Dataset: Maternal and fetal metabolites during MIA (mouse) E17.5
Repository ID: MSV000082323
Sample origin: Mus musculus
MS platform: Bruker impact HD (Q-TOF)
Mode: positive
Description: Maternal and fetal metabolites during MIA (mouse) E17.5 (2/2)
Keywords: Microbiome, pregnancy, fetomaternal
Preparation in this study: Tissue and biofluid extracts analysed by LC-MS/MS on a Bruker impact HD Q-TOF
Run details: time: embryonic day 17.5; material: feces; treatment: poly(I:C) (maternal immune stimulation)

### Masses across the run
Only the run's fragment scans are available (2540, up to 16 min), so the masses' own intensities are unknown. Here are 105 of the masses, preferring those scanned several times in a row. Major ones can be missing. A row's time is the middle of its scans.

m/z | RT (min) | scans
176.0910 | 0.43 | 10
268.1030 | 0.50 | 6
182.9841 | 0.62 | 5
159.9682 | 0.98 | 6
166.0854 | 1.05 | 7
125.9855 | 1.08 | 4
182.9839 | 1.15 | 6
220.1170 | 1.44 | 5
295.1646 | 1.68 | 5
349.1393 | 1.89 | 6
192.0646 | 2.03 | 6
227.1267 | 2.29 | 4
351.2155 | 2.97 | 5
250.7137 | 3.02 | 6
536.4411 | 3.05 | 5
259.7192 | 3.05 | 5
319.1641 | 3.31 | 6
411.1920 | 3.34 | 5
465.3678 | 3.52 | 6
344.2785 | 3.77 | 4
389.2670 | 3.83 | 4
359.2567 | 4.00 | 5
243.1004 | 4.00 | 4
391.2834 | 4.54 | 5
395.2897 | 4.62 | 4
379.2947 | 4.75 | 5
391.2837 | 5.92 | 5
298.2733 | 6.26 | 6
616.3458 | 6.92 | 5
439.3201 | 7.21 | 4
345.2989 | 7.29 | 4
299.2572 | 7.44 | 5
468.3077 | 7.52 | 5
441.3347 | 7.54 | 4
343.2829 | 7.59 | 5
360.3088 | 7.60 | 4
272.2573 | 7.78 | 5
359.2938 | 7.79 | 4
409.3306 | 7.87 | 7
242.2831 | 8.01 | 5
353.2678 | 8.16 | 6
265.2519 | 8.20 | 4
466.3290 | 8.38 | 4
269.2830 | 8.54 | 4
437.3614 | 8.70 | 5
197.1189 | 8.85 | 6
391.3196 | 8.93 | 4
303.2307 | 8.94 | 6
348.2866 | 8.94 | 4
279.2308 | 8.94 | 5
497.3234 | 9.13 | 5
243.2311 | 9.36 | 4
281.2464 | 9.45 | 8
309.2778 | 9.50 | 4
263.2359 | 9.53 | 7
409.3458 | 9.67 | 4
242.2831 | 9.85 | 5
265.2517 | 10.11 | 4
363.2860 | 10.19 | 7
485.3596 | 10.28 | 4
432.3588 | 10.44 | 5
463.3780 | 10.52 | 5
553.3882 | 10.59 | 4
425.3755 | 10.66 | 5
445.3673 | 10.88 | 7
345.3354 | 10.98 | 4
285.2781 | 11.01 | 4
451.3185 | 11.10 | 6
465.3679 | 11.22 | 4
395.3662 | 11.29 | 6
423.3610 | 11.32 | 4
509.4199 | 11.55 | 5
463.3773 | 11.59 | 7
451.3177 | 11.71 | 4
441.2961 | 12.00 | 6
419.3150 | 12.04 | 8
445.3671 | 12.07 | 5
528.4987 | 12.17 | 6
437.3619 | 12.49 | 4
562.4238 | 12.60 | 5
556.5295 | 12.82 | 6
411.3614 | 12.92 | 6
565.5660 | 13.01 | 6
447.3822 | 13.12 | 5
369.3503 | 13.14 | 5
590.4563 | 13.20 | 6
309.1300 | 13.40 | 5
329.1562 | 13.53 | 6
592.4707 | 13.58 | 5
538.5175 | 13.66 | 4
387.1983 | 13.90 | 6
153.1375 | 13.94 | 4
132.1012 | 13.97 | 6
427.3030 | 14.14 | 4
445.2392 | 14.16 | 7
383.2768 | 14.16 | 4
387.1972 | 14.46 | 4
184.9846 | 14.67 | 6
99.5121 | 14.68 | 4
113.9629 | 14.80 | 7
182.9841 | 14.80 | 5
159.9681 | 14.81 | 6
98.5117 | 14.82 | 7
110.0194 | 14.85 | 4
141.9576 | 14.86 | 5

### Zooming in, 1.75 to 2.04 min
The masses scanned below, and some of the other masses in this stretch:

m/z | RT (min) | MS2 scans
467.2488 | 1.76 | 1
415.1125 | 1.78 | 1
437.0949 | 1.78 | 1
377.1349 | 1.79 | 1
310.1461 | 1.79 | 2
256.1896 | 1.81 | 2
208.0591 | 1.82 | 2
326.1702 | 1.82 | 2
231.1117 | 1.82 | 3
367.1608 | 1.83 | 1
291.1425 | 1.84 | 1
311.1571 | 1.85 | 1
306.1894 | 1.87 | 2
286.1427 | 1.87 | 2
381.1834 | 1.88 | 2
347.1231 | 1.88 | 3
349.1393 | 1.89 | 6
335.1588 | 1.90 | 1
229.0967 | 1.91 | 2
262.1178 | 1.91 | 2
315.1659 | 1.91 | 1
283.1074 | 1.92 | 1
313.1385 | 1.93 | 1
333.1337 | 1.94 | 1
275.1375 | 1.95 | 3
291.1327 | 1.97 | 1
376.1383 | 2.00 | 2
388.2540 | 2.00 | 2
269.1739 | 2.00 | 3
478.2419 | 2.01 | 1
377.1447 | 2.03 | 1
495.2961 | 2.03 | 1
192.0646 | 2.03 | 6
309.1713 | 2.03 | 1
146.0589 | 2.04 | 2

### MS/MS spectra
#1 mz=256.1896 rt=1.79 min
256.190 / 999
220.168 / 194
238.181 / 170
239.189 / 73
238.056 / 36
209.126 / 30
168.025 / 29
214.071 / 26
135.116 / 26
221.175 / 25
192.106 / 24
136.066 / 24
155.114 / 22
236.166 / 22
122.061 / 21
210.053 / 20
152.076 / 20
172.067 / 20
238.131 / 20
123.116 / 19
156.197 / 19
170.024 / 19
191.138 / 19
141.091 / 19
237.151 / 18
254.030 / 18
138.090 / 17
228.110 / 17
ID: Ion C14H26NO3+, likely [M+H]+ of C14H25NO3; structure open.

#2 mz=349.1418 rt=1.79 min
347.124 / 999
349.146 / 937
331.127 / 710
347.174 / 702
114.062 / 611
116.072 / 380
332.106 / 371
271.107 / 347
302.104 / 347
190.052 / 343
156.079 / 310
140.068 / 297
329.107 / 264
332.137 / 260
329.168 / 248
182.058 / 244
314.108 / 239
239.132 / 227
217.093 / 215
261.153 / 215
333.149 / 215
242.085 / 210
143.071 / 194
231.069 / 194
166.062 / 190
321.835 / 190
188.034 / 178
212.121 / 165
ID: Small ions: 156.079 C11H10N+.

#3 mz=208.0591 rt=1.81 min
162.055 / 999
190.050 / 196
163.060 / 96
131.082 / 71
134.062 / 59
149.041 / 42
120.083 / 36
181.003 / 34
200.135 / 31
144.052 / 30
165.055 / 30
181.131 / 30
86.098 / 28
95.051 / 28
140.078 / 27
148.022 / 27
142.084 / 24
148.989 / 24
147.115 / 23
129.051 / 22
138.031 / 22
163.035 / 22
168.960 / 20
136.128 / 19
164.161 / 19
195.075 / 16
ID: Ion C10H10NO4+, likely [M+H]+ of C10H9NO4; structure open. A better scan would help confirm this. (p = 0.75).
Annotated peaks: 162.055: C9H8NO2+ (CH2O2 lost); 190.050: C10H8NO3+ (H2O lost)

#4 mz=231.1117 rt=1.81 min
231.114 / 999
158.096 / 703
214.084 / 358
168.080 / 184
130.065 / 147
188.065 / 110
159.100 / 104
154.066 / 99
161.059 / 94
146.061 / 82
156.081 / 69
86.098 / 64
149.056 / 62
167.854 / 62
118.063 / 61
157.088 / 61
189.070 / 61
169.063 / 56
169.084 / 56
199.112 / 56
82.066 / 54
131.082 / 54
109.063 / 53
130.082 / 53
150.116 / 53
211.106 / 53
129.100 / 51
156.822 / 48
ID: Neutral losses: NH3 to 214.084. Ranked ion formulas (unconfirmed): C13H15N2O2+, score 0.95. The first would be C13H14N2O2 as [M+H]+. Under C13H15N2O2+: fragment formulas: 214.084 C13H12NO2+, 169.063 C12H9O+, 168.080 C12H10N+, 161.059 C10H9O2+, 158.096 C11H12N+, 156.081 C11H10N+, 130.065 C9H8N+. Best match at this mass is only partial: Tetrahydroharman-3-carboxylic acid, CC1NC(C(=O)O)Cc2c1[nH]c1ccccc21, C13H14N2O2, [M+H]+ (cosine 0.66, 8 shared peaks).

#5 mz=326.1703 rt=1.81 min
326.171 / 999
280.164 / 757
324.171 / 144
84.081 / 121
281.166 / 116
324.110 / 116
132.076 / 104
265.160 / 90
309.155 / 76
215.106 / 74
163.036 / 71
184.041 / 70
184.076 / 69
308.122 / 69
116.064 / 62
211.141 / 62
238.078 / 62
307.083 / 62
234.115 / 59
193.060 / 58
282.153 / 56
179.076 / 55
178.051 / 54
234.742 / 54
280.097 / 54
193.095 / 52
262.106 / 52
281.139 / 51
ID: Neutral losses: CH2O2 to 280.164. Small ions: 84.081 C5H10N+. Often a marker: 84.081 (lysine or pipecolate immonium); isomers are possible. Ranked ion formulas (unconfirmed): C15H24N3O5+, score 0.13.

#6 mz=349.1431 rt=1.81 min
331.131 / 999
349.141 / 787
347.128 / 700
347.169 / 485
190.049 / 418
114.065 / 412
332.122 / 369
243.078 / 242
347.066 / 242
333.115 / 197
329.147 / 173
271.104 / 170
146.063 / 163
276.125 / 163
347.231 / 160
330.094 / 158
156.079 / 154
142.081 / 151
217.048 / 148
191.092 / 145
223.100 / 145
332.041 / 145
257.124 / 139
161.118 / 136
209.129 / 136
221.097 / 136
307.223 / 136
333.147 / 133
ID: Neutral losses: H2O to 331.131, C8H13NO5 to 146.063. Small ions: 114.065 C4H8N3O+.

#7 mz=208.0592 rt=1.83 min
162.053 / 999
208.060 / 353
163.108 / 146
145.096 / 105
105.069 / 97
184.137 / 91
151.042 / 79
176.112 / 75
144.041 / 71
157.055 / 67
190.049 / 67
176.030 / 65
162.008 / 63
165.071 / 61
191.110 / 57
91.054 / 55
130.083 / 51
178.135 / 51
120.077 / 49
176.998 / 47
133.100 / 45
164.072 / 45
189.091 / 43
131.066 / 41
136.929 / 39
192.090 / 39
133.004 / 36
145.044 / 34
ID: Ion formula probably C10H10NO4+.

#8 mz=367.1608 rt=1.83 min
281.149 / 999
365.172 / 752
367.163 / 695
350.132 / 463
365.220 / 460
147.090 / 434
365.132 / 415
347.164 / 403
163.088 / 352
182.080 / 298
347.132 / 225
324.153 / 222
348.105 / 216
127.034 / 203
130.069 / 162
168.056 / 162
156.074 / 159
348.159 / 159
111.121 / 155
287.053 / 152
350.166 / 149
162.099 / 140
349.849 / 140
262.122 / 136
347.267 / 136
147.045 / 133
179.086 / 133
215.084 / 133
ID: Neutral losses: NH3 to 350.132, HNCO to 324.153.

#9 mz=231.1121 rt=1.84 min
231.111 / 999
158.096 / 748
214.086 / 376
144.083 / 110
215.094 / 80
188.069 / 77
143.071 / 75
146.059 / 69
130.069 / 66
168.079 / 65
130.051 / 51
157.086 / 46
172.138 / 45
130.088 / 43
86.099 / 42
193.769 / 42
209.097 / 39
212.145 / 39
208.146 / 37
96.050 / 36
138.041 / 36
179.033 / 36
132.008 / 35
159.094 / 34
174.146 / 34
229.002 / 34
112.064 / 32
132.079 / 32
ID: [M+H]+ of C13H14N2O2; a weak lead is Tetrahydroharman-3-carboxylic acid, CC1NC(C(=O)O)Cc2c1[nH]c1ccccc21 or something close to it. (p = 0.58).
Annotated peaks: 132.079: C9H10N+ (C4H5NO2 lost); 146.059: C9H8NO+ (C4H7NO lost); 158.096: C11H12N+ (C2H3NO2 lost); 168.079: C12H10N+ (CH5NO2 lost); 188.069: C11H10NO2+ (C2H5N lost); 214.086: C13H12NO2+ (NH3 lost); 231.111: C13H15N2O2+ (precursor)
Candidates for C13H14N2O2 [M+H]+, with the chance of each: 0.43 Tetrahydroharman-3-carboxylic acid, CC1NC(C(=O)O)Cc2c1[nH]c1ccccc21; 0.04 CC1Cc2c([nH]c3ccccc23)C(C(=O)O)N1; 0.53 none of these

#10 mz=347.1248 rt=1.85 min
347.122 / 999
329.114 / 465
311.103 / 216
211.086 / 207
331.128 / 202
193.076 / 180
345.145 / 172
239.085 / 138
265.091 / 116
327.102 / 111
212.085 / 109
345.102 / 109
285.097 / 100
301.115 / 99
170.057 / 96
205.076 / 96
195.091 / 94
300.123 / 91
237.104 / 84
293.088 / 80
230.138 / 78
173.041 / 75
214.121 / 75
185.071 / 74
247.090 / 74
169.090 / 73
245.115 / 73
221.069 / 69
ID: Ion formula probably C17H19N2O6+. A better scan would help confirm this.

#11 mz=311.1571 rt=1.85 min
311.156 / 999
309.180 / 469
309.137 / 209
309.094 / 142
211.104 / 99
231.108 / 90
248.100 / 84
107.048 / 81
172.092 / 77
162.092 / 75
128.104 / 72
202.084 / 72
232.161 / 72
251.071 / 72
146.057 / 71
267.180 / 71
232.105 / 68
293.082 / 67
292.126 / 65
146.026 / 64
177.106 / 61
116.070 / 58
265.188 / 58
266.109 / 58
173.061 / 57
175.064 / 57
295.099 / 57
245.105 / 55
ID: Small ions: 116.070 C5H10NO2+.

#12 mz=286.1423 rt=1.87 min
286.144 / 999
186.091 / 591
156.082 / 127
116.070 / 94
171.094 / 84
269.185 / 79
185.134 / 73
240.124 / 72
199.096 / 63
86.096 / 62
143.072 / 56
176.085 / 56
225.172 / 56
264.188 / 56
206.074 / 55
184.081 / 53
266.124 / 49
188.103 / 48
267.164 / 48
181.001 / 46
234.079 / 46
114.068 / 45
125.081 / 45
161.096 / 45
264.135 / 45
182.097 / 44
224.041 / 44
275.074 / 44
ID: Ion C17H20NO3+, likely [M+H]+ of C17H19NO3; structure open. (p = 0.83).
Annotated peaks: 86.096: C5H12N+; 116.070: C5H10NO2+; 161.096: C11H13O+; 186.091: C12H12NO+; 286.144: C17H20NO3+ (precursor)

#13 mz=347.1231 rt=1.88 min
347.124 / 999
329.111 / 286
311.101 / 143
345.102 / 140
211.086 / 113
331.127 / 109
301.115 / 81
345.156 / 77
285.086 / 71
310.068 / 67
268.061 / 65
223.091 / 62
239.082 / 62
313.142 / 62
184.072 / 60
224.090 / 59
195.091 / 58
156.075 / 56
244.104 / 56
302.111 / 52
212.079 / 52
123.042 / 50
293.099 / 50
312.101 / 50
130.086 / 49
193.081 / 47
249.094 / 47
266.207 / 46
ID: Ion C17H19N2O6+, likely [M+H]+ of C17H18N2O6; structure open.

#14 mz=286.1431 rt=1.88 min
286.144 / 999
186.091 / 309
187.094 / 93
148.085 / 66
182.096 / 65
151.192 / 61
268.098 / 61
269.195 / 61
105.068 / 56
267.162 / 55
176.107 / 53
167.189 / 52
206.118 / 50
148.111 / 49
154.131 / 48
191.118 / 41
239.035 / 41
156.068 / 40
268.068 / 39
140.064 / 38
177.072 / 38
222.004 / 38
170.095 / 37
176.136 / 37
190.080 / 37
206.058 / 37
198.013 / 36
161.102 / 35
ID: Ion C17H20NO3+, likely [M+H]+ of C17H19NO3; structure open.

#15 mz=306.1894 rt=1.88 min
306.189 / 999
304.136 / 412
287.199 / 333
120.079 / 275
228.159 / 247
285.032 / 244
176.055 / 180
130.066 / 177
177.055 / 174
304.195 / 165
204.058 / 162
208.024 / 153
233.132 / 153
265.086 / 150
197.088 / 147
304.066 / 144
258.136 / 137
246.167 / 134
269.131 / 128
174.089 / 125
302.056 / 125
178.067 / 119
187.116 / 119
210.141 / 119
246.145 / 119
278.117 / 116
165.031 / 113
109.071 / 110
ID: Neutral losses: C2H4O2 to 246.167.

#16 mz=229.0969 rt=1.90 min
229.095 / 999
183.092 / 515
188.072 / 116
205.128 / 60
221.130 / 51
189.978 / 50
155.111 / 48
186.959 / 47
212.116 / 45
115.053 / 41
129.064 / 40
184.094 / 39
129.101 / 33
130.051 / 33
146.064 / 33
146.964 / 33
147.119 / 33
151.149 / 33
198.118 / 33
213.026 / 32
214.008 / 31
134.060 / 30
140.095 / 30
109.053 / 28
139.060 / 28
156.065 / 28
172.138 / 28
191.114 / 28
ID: Ion formula probably C13H13N2O2+.

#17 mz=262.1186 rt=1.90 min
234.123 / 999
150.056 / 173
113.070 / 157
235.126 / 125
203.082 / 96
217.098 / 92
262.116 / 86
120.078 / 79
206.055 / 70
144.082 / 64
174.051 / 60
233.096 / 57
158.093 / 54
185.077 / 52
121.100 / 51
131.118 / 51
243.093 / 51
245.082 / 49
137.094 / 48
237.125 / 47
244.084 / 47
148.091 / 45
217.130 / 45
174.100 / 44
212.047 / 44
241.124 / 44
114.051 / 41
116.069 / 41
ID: [M+H]+ of C13H15N3O3; best candidate, uncertain: Imazapyr, CC(C)C1(C)NC(c2ncccc2C(=O)O)=NC1=O. (p = 0.57).
Annotated peaks: 113.070: C5H9N2O+; 121.100: C9H13+; 174.100: C10H12N3+ (C3H4O3 lost); 206.055: C9H8N3O3+ (C4H8 lost); 234.123: C12H16N3O2+ (CO lost); 262.116: C13H16N3O3+ (precursor)
Candidates for C13H15N3O3 [M+H]+, with the chance of each: 0.57 Imazapyr, CC(C)C1(C)NC(c2ncccc2C(=O)O)=NC1=O; 0.43 none of these

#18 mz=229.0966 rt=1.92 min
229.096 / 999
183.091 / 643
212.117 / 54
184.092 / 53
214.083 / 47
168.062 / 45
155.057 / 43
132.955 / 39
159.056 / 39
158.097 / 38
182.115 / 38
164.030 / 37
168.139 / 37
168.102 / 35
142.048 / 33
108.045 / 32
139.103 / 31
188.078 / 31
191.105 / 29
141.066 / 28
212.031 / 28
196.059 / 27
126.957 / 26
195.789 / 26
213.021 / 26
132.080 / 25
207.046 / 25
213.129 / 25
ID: Ion C13H13N2O2+, likely [M+H]+ of C13H12N2O2; structure open. (p = 0.91).
Annotated peaks: 141.066: C6H9N2O2+ (C7H4 lost); 183.091: C12H11N2+ (CH2O2 lost); 229.096: C13H13N2O2+ (precursor)

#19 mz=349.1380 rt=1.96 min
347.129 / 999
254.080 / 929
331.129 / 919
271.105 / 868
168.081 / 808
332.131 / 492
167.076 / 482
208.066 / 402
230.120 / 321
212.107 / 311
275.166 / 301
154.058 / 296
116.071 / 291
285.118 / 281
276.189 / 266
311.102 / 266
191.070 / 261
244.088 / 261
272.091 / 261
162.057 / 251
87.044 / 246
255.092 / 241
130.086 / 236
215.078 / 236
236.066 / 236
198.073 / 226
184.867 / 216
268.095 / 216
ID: Small ions: 116.071 C5H10NO2+, 87.044 C4H7O2+.

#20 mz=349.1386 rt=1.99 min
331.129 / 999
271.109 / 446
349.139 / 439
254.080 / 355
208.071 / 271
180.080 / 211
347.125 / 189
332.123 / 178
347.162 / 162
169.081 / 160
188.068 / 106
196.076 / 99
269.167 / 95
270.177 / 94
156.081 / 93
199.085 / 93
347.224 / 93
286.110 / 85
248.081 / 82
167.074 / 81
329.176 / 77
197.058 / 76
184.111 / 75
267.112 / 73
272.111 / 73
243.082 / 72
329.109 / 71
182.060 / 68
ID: Ion formula probably C17H21N2O6+. Another ion of the same compound would help confirm this. (p = 0.67).
Annotated peaks: 169.081: C4H13N2O5+; 180.080: C13H10N+; 182.060: C12H8NO+; 184.111: C13H14N+; 197.058: C13H9O2+; 199.085: C12H11N2O+; 208.071: C11H12O4+•; 254.080: C15H12NO3+; 267.112: C16H15N2O2+; 331.129: C17H19N2O5+ (H2O lost); 349.139: C17H21N2O6+ (precursor)

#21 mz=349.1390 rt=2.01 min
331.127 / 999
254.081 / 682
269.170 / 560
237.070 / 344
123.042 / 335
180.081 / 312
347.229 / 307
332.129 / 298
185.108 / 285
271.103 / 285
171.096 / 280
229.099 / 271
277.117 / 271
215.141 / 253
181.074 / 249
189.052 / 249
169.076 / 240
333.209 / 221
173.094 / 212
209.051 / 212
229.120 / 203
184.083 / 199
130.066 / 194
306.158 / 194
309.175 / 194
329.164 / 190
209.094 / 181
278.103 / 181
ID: Neutral losses: H2O to 331.127, C6H12O6 to 169.076.

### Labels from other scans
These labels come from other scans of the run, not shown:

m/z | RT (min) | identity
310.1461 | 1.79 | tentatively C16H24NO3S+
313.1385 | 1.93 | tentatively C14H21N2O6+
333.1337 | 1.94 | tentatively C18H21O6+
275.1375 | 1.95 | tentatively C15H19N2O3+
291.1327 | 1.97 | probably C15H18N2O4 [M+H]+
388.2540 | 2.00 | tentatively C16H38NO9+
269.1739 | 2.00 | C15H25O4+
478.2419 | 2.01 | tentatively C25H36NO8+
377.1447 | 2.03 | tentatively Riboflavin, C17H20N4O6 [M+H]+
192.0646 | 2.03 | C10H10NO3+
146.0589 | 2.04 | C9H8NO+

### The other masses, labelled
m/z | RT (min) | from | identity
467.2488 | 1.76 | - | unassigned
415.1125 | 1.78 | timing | probably [2M+H]+ of the molecule that gives 208.0591 (C10H9NO4)
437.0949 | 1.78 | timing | probably [2M+Na]+ of the molecule that gives 208.0591 (C10H9NO4)
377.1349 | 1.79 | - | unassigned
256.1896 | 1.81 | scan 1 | probably C14H25NO3 [M+H]+
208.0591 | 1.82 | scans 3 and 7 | probably C10H9NO4 [M+H]+
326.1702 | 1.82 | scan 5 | unassigned
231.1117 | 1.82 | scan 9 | tentatively Tetrahydroharman-3-carboxylic acid or an isomer, C13H14N2O2 [M+H]+
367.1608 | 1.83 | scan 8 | unassigned
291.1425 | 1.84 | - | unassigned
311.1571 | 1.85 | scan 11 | unassigned
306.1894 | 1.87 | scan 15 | unassigned
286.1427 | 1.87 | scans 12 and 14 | probably C17H19NO3 [M+H]+
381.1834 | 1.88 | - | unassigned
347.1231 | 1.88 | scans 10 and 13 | probably C17H18N2O6 [M+H]+
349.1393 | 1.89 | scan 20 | tentatively C17H21N2O6+
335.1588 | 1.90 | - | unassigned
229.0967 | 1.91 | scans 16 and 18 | probably C13H12N2O2 [M+H]+
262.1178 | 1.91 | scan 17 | tentatively Imazapyr, C13H15N3O3 [M+H]+
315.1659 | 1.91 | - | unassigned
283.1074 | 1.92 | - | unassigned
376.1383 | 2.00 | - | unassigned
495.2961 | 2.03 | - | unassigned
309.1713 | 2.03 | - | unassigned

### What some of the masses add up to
- At 1.82 min, 3 masses probably come from one molecule, C10H9NO4: 208.0591 [M+H]+, 415.1125 [2M+H]+ and 437.0949 [2M+Na]+.